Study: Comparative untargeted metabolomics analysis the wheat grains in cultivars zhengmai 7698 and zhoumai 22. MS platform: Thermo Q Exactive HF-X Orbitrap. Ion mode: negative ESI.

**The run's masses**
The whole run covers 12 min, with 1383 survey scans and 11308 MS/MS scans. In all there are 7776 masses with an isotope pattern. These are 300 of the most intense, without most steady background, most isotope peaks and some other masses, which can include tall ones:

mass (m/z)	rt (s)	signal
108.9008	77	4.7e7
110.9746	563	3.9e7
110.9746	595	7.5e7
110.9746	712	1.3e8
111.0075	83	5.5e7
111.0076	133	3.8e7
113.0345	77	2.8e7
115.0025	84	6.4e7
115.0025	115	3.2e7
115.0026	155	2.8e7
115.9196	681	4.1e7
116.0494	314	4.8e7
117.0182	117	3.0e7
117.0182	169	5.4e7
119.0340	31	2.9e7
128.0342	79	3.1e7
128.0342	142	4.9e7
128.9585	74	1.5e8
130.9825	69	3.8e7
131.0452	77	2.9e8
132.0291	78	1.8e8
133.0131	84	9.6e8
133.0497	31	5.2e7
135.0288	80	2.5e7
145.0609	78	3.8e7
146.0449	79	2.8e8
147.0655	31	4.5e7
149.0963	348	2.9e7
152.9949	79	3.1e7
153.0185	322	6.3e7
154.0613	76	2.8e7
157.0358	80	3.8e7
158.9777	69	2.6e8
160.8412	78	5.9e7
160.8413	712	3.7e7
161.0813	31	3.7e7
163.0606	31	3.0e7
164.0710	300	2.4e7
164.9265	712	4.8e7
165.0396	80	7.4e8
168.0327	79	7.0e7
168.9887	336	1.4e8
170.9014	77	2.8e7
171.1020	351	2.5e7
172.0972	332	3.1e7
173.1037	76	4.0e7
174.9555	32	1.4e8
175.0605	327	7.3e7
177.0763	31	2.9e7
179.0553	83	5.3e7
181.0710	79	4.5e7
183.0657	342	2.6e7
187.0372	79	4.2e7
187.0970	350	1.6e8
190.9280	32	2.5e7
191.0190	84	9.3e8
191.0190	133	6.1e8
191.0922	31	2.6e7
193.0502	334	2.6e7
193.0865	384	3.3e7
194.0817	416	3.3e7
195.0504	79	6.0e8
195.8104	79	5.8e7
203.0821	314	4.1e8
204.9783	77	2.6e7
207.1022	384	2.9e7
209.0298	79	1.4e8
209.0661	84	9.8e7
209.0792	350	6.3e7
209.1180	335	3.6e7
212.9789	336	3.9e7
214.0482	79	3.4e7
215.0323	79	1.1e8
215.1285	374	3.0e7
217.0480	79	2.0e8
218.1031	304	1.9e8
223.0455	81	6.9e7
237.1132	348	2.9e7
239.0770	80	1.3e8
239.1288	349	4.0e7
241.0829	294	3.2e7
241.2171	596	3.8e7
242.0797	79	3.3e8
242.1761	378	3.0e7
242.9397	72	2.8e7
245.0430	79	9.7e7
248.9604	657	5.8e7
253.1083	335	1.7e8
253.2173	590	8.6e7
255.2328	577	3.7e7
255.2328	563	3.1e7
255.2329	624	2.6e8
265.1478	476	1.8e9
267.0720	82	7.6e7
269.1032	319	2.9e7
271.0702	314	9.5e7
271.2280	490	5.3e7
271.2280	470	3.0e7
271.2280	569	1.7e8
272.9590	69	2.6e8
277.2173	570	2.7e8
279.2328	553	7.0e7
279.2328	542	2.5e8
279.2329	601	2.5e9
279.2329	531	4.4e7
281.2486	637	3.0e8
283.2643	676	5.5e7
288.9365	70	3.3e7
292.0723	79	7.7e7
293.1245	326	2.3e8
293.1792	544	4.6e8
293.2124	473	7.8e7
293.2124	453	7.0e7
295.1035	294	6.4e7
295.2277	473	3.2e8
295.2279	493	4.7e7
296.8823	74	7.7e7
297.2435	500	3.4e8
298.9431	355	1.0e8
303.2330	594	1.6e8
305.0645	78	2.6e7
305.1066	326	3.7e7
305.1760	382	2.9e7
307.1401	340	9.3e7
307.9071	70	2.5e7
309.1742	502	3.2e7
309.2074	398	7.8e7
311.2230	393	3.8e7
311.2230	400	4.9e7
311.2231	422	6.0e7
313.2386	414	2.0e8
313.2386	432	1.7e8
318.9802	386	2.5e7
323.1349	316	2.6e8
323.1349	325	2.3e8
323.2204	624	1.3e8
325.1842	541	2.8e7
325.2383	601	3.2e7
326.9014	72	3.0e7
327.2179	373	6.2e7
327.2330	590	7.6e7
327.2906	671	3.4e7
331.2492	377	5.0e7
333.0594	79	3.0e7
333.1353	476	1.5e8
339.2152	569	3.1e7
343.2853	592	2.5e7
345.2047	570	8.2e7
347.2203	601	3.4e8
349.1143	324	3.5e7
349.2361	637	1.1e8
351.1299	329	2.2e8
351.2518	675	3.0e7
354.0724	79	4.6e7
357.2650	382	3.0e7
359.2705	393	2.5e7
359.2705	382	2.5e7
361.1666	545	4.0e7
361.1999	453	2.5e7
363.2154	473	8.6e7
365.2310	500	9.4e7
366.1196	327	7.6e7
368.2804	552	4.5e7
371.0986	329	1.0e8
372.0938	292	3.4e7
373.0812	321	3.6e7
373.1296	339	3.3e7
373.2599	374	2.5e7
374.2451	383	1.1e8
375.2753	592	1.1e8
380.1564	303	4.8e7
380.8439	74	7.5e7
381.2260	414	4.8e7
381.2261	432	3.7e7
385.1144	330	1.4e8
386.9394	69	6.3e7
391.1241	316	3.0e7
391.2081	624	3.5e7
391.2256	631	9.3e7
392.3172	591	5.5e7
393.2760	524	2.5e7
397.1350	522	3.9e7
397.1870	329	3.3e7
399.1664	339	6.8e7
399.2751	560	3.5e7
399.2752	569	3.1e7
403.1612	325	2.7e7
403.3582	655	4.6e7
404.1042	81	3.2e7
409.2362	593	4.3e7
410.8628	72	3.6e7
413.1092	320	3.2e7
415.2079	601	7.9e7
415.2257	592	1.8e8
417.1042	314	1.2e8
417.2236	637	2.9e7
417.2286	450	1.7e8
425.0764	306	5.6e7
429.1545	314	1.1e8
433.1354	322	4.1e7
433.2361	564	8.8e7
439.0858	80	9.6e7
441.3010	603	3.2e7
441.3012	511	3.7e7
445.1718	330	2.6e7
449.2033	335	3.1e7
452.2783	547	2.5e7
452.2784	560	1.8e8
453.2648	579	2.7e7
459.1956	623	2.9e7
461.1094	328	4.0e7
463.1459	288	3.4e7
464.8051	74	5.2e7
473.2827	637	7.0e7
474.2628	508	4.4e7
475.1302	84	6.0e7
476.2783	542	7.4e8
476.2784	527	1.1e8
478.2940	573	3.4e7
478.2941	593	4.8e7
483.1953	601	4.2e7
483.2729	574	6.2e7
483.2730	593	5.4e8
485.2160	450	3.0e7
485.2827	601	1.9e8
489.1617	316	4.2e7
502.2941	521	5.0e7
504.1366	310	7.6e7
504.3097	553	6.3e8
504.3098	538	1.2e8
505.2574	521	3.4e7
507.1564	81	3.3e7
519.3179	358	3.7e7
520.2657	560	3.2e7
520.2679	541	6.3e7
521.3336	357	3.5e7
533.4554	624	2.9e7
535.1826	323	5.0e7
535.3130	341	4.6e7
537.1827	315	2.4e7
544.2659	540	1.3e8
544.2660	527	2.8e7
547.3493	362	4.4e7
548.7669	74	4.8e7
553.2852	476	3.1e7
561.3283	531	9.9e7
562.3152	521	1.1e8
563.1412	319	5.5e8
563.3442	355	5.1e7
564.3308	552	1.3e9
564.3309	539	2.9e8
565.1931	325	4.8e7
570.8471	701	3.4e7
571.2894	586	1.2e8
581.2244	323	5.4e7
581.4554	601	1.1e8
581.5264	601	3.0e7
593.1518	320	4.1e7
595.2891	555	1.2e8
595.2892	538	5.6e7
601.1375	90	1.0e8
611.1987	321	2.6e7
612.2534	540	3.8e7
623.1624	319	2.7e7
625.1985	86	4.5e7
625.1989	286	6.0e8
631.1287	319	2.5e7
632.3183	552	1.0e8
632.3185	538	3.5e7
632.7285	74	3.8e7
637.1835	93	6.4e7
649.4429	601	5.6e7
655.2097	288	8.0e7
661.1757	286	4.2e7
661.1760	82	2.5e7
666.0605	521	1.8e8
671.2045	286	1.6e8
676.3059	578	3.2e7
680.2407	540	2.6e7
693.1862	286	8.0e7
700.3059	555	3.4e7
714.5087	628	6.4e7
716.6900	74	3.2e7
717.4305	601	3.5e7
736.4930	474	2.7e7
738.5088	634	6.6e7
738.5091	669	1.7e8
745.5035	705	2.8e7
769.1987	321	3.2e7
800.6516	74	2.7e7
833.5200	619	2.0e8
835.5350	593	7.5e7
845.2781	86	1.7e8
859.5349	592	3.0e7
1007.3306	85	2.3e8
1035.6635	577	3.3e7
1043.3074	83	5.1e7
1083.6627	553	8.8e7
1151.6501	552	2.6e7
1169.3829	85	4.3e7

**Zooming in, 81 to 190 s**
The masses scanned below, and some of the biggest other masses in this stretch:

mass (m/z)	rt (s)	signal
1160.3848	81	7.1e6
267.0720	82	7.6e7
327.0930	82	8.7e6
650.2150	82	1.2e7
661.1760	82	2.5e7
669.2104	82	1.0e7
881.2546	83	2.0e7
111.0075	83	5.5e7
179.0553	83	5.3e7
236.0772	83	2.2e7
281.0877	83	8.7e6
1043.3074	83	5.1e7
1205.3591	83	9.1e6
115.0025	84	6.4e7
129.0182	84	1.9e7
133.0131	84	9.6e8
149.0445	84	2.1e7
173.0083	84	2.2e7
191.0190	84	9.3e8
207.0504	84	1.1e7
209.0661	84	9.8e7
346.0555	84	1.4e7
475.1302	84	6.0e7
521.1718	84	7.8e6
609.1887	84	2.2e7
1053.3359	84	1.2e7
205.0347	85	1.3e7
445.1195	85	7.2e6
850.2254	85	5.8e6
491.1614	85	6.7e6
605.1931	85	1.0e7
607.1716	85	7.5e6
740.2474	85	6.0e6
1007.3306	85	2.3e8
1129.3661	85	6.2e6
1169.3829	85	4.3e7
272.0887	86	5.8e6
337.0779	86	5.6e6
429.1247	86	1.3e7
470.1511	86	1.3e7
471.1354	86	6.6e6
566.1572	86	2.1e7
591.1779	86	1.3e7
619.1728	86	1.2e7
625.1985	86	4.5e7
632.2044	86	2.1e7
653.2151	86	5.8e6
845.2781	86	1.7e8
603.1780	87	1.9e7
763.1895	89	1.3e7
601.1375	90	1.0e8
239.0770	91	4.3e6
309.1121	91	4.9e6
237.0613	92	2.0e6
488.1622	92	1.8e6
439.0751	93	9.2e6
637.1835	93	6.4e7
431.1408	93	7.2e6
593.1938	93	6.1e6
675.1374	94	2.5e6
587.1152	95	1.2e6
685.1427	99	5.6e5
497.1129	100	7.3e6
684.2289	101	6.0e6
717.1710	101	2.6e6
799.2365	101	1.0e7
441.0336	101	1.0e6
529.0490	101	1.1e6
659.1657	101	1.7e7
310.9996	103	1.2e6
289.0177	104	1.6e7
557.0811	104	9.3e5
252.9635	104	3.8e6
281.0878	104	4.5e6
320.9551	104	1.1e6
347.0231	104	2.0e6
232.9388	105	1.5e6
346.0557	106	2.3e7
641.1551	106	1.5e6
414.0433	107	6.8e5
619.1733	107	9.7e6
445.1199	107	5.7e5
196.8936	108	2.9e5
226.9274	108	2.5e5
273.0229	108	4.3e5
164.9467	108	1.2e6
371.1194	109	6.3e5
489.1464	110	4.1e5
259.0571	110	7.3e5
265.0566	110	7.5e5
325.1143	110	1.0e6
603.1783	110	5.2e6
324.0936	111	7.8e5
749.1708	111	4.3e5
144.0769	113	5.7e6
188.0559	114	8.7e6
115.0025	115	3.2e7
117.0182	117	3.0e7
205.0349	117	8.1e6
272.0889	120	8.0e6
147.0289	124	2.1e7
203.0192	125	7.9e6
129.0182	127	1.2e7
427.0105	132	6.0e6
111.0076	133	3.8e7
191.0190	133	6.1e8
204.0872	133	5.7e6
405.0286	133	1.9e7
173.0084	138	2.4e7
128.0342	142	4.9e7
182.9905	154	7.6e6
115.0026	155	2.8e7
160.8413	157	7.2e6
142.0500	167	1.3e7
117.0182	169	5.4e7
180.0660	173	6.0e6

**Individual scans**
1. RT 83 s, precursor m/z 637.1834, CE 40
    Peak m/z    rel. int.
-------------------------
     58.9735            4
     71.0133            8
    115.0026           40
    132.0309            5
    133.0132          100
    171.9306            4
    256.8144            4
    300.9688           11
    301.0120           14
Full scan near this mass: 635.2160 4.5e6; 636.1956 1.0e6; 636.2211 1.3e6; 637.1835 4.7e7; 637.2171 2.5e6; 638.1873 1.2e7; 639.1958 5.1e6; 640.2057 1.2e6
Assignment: C22H37O21-; most likely C21H36O19 as [M+HCOO]-. No structure assigned. Another ion of the same compound would help confirm this.
Peak assignments: 133.0132: C4H5O5-; 115.0026: C4H3O4-; 71.0133: C3H3O2-

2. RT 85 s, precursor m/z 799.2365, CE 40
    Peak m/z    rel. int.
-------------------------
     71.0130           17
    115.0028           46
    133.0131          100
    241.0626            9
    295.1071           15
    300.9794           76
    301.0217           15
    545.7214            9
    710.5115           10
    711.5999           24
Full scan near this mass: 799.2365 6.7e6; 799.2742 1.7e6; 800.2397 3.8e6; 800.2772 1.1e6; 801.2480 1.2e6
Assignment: Not annotated.

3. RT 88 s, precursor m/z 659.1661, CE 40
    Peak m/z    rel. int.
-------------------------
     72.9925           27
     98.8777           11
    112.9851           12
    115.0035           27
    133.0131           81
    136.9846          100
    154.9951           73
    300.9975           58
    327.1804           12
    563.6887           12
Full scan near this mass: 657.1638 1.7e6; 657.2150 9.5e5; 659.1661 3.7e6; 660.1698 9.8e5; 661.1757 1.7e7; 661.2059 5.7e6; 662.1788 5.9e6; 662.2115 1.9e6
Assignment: Unassigned.

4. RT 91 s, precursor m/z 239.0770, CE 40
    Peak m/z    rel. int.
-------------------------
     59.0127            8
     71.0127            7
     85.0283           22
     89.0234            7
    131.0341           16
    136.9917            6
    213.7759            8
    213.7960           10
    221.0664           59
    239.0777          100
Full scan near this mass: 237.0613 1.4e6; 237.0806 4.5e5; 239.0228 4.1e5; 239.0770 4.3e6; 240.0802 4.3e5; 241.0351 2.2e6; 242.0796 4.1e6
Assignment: Neutral losses: C6H12O6 to 59.0127.

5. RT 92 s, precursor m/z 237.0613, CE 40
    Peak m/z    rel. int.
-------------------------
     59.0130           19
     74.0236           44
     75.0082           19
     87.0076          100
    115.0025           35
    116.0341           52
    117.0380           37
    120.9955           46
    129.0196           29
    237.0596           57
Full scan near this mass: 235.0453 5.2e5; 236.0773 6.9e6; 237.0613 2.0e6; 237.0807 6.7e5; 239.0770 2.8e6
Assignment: Tentative composition C8H13O8-.

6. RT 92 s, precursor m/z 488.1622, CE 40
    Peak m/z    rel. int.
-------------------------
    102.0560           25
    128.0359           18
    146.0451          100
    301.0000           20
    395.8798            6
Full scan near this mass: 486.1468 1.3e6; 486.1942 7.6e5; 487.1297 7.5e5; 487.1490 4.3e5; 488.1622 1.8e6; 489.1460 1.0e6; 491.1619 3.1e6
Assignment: Tentative composition C17H30NO15-. Another ion of the same compound would help confirm this.
Peak assignments: 146.0451: C5H8NO4-; 102.0560: C4H8NO2-

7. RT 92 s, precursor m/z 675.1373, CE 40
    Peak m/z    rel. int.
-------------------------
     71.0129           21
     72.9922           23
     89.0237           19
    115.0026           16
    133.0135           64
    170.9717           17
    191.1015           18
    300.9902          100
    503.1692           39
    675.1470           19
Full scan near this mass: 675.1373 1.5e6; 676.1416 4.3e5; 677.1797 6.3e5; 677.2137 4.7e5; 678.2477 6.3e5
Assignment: Not annotated.

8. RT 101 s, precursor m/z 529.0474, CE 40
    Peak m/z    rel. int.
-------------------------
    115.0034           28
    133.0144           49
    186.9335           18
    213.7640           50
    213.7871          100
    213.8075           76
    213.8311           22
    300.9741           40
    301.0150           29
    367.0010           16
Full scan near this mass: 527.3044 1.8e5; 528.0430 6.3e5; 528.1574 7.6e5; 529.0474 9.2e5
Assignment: Reads as inorganic or metal-containing ion.

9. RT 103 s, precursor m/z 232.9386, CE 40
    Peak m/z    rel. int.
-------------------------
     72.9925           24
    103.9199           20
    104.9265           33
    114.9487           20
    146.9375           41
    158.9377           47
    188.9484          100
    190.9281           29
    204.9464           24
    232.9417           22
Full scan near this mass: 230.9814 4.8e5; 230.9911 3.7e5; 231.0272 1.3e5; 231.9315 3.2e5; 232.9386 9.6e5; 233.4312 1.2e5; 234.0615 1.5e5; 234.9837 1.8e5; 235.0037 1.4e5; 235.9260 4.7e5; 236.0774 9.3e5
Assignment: Reads as inorganic or metal-containing ion.

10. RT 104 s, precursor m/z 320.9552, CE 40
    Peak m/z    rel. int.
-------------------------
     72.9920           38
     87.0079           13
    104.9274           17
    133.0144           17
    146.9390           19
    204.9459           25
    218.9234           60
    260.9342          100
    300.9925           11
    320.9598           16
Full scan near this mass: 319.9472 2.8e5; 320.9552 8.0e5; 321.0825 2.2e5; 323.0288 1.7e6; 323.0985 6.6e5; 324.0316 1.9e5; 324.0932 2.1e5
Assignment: Reads as inorganic or metal-containing ion.

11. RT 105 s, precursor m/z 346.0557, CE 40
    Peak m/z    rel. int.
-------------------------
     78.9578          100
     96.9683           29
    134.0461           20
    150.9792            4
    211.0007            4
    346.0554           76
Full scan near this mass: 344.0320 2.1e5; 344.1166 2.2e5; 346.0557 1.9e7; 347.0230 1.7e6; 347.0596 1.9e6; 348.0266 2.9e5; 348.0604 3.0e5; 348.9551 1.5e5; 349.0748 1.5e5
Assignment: Composition C10H13N5O7P-; not identified further. Class: Purine nucleotides.
Peak assignments: 346.0554: C10H13N5O7P- precursor; 96.9683: H2O4P-; 78.9578: O3P-

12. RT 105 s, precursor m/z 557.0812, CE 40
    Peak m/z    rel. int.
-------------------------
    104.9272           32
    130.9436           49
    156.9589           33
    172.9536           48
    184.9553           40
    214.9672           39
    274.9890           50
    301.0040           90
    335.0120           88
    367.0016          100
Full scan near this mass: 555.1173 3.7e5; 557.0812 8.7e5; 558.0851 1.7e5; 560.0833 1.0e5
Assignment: Reads as inorganic or metal-containing ion. A better scan would help confirm this.

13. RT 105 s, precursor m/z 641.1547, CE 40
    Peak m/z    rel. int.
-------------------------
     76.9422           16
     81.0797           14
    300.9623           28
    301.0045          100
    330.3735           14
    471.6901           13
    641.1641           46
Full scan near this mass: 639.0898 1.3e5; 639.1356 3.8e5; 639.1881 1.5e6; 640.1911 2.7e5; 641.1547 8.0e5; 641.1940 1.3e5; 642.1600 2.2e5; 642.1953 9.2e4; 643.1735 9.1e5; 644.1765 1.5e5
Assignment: Composition C22H34NaO20-; not identified further. Another ion of the same compound would help confirm this.

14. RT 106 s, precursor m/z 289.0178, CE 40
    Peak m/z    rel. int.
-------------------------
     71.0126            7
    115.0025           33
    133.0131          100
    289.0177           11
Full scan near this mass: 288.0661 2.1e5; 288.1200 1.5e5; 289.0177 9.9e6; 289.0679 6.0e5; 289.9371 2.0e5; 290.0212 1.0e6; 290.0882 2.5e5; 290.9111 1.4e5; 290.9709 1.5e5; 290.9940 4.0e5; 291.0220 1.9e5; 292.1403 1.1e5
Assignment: Tentative composition C10H9O10-.
Peak assignments: 289.0177: C10H9O10- precursor; 133.0131: C4H5O5-; 115.0025: C4H3O4-; 71.0126: C3H3O2-
Structure candidates for C10H10O10 [M-H]-, most likely first: O=CCC1(O)CC(=O)OC(C(=O)O)CC(=O)OOC1=O, p=0.10; 1,4,7,10,13-pentaoxacyclopentadecane-2,5,8,11,14-pentone, O=C1COC(=O)COC(=O)COC(=O)COC(=O)CO1, p=0.04; none of these, p=0.86

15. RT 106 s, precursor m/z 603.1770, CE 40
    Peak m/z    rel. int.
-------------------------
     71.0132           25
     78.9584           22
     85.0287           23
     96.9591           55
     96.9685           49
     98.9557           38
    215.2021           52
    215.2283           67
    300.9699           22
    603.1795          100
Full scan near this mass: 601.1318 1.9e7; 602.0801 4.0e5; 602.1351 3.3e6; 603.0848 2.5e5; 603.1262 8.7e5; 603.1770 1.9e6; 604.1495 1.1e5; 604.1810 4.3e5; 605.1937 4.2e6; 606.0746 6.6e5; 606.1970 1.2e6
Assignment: No annotation.

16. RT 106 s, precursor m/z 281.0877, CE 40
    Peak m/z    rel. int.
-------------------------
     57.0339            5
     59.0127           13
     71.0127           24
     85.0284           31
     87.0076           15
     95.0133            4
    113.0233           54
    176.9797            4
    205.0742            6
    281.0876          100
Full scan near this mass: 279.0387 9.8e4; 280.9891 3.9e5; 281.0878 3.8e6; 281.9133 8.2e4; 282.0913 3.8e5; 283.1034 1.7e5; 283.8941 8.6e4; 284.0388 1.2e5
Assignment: C10H17O9-; most likely C10H18O9 as [M-H]-. No structure assigned.
Peak assignments: 281.0876: C10H17O9- precursor; 113.0233: C5H5O3-; 95.0133: C5H3O2-; 87.0076: C3H3O3-; 85.0284: C4H5O2-; 71.0127: C3H3O2-; 59.0127: C2H3O2-; 57.0339: C3H5O-

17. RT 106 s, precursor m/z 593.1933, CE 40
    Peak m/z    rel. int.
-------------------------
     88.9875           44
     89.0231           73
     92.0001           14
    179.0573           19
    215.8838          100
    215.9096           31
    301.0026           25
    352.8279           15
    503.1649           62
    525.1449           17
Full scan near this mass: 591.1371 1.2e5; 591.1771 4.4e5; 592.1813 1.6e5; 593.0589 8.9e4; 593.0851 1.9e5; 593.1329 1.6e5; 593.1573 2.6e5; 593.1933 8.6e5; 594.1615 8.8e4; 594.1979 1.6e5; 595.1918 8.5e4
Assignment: Tentative composition C21H37O19-.

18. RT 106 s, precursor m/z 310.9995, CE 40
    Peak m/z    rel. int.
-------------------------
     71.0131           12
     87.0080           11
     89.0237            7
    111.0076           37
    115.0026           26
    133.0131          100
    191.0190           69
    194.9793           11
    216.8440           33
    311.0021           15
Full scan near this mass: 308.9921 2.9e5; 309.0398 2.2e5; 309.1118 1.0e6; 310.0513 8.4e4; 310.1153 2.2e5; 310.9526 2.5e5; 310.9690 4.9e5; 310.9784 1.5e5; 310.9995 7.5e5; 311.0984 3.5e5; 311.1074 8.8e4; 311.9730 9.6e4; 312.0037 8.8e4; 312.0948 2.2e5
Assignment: Candidate ion formulas, none certain: C9H12O8PS- 0.15. The spectrum may be mixed.

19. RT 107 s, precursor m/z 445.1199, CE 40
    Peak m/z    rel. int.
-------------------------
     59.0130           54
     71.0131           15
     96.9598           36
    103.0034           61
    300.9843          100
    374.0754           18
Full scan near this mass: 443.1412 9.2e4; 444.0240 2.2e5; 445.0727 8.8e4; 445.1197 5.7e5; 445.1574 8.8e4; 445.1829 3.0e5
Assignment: Tentative composition C15H25O15-. A better scan would help confirm this.

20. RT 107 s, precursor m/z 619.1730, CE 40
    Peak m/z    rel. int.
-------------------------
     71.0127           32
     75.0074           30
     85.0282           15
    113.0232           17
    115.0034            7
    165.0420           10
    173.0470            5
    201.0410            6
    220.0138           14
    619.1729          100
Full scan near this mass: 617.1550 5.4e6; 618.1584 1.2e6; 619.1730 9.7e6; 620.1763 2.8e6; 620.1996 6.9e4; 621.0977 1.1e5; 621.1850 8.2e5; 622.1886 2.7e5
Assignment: Not annotated.

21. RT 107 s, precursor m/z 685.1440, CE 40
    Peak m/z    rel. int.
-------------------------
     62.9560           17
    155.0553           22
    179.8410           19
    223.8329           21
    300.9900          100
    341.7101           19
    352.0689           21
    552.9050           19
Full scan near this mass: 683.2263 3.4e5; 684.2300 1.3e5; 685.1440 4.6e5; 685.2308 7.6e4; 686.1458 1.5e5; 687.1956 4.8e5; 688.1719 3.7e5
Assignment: Tentative composition C32H29O17-. A better scan would help confirm this.

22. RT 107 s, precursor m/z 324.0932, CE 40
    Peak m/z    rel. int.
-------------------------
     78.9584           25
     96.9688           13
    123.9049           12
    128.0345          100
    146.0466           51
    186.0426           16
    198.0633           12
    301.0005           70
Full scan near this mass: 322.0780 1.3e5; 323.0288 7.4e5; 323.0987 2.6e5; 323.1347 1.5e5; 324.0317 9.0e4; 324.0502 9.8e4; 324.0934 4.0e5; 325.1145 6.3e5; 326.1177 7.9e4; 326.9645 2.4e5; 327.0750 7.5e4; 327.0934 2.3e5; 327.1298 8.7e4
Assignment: Unknown.

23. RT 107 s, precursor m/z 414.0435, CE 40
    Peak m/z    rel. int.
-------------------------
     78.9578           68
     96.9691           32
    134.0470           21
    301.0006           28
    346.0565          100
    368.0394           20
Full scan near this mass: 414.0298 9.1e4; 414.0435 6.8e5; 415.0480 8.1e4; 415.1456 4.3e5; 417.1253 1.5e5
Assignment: Tentative composition C11H14N5NaO9P-. Another ion of the same compound would help confirm this.

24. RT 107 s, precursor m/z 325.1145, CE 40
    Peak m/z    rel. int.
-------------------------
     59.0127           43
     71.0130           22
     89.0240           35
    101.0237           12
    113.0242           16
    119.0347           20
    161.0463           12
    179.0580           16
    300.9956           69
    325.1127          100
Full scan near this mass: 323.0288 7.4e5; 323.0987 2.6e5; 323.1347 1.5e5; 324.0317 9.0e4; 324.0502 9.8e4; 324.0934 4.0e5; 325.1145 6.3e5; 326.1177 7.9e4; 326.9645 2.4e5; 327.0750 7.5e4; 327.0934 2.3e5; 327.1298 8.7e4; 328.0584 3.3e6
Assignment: Composition C12H21O10-; not identified further.
Peak assignments: 325.1127: C12H21O10- precursor; 119.0347: C4H7O4-; 113.0242: C5H5O3-; 101.0237: C4H5O3-; 89.0240: C3H5O3-; 71.0130: C3H3O2-; 59.0127: C2H3O2-

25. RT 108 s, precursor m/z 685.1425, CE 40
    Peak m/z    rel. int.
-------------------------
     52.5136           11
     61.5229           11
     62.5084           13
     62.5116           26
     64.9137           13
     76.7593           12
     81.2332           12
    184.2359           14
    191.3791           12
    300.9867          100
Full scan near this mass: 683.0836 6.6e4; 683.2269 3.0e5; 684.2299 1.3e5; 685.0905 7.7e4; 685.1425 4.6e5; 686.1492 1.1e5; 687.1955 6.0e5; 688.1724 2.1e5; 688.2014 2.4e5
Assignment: Tentative composition C32H29O17-. A better scan would help confirm this. Much of the strong signal is not assigned to this ion.

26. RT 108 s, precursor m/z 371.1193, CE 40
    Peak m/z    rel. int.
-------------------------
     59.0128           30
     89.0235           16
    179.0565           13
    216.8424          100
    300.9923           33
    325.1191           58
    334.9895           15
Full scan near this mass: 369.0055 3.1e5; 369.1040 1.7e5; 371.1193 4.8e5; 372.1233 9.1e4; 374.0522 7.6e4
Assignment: Tentative composition C13H23O12-.

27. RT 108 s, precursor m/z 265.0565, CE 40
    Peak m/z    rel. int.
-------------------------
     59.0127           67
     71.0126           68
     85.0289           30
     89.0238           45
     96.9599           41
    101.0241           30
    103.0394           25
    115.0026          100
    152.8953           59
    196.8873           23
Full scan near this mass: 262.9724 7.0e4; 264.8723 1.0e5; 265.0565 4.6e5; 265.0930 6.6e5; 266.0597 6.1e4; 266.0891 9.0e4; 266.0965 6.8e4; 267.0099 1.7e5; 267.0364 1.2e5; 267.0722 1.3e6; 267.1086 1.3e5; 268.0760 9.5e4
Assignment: Composition C9H13O9-; not identified further. Another ion of the same compound would help confirm this.
Peak assignments: 115.0026: C4H3O4-; 103.0394: C4H7O3-; 101.0241: C4H5O3-; 89.0238: C3H5O3-; 85.0289: C4H5O2-; 71.0126: C3H3O2-; 59.0127: C2H3O2-

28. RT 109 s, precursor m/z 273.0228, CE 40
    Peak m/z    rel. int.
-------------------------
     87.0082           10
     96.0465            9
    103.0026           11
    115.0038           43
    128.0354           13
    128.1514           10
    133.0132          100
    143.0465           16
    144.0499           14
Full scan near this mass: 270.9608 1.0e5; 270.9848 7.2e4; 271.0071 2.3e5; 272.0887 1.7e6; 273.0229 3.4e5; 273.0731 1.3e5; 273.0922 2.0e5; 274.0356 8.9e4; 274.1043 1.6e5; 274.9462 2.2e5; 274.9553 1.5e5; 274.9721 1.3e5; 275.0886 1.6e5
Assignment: Composition C8H10NaO9-; not identified further. Class: Carboxylic acids and derivatives. Another ion of the same compound would help confirm this.
Peak assignments: 133.0132: C4H5O5-; 115.0038: C4H3O4-; 103.0026: C3H3O4-; 87.0082: C3H3O3-

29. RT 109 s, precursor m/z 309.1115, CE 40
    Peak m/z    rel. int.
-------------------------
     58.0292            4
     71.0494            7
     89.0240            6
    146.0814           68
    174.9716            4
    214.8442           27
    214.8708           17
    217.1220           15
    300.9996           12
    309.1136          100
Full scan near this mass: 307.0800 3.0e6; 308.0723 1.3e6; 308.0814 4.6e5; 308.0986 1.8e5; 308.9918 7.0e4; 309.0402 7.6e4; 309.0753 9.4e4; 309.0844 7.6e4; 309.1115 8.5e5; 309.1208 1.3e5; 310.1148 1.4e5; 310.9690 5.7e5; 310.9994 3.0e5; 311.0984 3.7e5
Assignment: Unknown.

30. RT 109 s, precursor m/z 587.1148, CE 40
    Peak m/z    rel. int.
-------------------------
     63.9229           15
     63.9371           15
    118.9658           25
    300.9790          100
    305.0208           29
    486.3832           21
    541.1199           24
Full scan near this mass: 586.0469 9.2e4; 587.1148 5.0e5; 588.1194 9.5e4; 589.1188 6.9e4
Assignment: Reads as inorganic or metal-containing ion.

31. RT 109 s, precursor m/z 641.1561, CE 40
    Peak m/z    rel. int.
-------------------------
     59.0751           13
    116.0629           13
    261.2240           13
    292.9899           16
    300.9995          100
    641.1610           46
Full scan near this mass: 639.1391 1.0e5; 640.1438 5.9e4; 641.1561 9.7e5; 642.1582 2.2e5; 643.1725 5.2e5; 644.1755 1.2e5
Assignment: Tentative composition C22H34NaO20-. Another ion of the same compound would help confirm this.
Peak assignments: 116.0629: C9H8-•

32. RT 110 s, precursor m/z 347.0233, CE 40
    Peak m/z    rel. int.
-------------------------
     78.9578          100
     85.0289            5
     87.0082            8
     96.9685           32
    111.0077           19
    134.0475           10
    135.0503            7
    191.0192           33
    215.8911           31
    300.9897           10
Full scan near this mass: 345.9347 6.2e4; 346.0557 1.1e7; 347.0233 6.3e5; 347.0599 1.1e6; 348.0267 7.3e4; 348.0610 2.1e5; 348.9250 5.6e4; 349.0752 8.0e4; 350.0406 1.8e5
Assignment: Probably not a sample metabolite as such: magnesium adduct ion, MgC8H16O11Cl-. The spectrum may be mixed.

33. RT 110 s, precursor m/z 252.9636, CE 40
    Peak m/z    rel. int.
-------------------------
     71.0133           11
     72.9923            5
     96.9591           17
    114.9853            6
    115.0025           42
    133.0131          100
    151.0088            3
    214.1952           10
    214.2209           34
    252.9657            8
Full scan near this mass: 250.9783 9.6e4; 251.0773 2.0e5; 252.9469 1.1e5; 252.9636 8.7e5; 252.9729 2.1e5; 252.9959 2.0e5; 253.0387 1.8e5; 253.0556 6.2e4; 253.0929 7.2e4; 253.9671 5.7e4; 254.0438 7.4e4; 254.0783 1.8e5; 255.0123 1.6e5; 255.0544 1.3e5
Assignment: No annotation.

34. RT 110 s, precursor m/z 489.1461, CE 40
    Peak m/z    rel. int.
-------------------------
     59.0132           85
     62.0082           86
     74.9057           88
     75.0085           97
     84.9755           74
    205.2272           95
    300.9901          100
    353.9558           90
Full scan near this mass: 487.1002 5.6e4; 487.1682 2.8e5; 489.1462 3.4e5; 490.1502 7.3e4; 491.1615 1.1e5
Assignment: Tentative composition C17H29O16-. Another ion of the same compound would help confirm this.

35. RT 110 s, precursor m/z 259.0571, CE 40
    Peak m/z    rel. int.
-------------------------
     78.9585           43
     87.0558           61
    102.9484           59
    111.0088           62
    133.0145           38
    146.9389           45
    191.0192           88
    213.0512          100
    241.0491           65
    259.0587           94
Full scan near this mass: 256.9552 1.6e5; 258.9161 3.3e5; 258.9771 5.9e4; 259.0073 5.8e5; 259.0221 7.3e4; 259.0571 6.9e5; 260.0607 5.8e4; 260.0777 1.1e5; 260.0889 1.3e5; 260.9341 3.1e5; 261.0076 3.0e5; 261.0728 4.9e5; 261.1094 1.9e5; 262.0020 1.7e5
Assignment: Neutral losses: CH2O2 to 213.0512. The spectrum may be mixed.

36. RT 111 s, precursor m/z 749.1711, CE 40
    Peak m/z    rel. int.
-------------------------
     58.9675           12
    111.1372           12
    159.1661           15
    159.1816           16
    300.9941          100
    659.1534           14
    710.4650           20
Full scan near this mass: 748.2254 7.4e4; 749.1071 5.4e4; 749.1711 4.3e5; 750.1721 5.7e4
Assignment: Candidate ion formulas, none certain: C30H38O20P- 0.08.

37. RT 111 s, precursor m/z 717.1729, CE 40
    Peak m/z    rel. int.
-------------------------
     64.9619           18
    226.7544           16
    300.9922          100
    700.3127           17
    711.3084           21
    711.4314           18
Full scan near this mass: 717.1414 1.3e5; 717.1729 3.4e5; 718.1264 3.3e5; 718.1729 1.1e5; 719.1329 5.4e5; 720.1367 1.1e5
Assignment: Tentative composition C24H36F3O21-. Another ion of the same compound would help confirm this.

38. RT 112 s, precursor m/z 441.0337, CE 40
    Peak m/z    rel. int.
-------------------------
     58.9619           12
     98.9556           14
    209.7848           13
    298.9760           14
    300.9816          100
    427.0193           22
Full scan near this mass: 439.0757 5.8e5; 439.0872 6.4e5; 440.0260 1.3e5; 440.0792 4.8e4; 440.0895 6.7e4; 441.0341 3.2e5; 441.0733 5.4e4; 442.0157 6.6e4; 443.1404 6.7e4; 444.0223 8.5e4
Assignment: Reads as inorganic or metal-containing ion.

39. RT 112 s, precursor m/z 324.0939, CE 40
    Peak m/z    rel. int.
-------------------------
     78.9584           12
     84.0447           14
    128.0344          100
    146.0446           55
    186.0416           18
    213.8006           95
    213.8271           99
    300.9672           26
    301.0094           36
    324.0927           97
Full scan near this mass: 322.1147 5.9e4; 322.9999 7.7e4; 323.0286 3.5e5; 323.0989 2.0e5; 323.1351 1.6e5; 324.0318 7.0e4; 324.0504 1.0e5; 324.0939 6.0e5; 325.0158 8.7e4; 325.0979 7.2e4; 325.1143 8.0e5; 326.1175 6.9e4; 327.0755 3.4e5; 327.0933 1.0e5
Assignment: Tentative composition C11H18NO10-.

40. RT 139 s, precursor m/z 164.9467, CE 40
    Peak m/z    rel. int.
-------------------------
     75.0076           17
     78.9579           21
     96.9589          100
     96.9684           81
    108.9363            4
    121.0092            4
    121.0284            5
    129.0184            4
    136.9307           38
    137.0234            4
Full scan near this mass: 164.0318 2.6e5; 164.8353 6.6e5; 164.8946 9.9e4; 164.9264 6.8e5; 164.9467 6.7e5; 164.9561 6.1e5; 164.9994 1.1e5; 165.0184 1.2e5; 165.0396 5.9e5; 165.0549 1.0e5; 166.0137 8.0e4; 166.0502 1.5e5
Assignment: Reads as inorganic or metal-containing ion. The spectrum may be mixed.

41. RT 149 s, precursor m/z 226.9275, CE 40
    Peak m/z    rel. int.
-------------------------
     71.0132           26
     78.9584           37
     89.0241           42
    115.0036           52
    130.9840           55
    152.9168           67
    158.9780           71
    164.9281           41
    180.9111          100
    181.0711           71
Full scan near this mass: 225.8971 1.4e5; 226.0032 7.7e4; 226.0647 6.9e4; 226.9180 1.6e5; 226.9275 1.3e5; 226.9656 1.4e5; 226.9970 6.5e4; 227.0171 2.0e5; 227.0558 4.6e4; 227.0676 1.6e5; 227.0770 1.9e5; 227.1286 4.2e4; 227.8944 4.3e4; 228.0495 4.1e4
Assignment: Reads as inorganic or metal-containing ion. The spectrum may be mixed.

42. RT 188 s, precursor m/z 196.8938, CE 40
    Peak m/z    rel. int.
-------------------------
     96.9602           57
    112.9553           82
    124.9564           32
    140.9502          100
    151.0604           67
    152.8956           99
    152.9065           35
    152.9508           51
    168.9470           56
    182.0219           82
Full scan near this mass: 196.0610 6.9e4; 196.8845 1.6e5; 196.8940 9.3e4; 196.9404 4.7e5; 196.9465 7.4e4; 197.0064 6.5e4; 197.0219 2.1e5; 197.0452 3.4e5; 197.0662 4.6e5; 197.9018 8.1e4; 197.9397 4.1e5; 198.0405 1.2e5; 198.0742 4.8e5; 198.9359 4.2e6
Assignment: Reads as inorganic or metal-containing ion. The spectrum may be mixed.

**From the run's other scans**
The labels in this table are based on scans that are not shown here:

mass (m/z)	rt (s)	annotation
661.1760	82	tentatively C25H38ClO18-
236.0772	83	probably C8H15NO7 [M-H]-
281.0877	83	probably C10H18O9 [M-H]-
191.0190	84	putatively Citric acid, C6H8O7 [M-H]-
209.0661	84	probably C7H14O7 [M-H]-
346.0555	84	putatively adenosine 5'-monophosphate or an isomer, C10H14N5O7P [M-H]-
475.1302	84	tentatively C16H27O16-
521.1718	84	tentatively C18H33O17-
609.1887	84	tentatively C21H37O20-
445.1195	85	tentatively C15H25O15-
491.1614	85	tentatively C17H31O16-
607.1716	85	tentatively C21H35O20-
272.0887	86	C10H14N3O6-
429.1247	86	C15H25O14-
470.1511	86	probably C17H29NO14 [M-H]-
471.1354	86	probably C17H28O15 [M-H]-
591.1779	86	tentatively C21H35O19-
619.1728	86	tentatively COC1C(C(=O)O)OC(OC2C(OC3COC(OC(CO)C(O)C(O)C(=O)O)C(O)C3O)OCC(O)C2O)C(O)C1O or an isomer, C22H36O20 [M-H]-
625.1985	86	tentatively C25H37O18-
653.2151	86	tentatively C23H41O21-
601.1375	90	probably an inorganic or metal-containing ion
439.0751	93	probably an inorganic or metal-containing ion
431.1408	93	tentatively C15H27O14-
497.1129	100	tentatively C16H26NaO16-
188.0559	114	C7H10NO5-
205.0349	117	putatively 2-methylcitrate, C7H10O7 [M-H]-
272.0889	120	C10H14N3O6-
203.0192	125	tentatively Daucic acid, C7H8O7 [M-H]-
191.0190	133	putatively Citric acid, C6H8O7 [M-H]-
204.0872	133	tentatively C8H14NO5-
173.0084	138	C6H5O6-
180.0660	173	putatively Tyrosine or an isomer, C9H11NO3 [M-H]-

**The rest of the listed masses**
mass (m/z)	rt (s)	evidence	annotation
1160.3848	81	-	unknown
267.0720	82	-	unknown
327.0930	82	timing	probably [M+HCOO]- of the molecule that gives 281.0877 (C10H18O9)
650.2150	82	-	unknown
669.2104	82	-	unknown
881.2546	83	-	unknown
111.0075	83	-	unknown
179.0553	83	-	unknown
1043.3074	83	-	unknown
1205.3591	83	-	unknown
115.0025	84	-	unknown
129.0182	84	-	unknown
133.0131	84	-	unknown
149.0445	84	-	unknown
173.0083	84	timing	probably [M-H-H2O]- of the molecule that gives 191.0190 (putatively Citric acid)
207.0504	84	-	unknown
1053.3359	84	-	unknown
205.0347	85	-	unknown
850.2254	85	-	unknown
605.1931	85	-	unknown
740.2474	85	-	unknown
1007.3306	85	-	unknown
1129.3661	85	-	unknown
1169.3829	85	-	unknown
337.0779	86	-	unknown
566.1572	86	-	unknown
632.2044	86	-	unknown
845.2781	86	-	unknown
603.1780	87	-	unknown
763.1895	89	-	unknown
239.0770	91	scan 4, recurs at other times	unknown (perhaps background, or a peak's tail)
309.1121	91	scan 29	unknown
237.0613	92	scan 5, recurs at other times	tentatively C8H13O8- (perhaps background, or a peak's tail)
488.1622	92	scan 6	tentatively C17H30NO15-
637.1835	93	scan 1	probably C21H36O19 [M+HCOO]-
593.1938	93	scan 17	tentatively C21H37O19-
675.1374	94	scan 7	unknown
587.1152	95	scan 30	probably an inorganic or metal-containing ion
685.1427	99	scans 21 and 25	tentatively C32H29O17-
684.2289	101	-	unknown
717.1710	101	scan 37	tentatively C24H36F3O21-
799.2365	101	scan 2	unknown
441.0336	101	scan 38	probably an inorganic or metal-containing ion
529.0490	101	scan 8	probably an inorganic or metal-containing ion
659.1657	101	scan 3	unknown
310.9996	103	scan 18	unknown
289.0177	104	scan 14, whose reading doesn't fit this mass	unknown
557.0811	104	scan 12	probably an inorganic or metal-containing ion
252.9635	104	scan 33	unknown
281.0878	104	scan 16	probably C10H18O9 [M-H]-
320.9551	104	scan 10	probably an inorganic or metal-containing ion
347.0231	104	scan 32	probably a magnesium adduct ion
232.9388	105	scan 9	probably an inorganic or metal-containing ion
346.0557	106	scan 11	C10H13N5O7P-
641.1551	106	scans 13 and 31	probably C22H34NaO20-
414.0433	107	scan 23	tentatively C11H14N5NaO9P-
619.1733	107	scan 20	unknown
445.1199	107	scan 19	tentatively C15H25O15-
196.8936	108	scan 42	probably an inorganic or metal-containing ion
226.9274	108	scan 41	probably an inorganic or metal-containing ion
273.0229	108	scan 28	probably C8H10NaO9-
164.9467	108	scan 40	probably an inorganic or metal-containing ion
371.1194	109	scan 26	tentatively C13H23O12-
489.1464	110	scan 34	tentatively C17H29O16-
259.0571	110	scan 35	unknown
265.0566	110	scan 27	probably C9H13O9-
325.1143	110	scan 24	C12H21O10-
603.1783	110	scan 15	unknown
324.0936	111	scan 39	tentatively C11H18NO10-
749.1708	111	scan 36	unknown
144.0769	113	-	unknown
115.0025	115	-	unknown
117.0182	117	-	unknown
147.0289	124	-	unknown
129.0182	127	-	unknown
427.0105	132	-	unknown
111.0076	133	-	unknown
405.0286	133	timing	probably [2M+Na-2H]- of the molecule that gives 191.0190 (putatively Citric acid)
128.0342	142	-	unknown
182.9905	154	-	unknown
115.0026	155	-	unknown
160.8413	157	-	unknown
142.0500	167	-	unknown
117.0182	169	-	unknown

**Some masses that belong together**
- At 83 s, 2 masses probably come from one molecule, C10H18O9: 281.0877 [M-H]- and 327.0930 [M+HCOO]-.
- At 84 s, 2 masses probably come from one molecule, putatively Citric acid (C6H8O7): 191.0190 [M-H]- and 173.0083 [M-H-H2O]-.
- At 133 s, 2 masses probably come from one molecule, putatively Citric acid (C6H8O7): 191.0190 [M-H]- and 405.0286 [2M+Na-2H]-.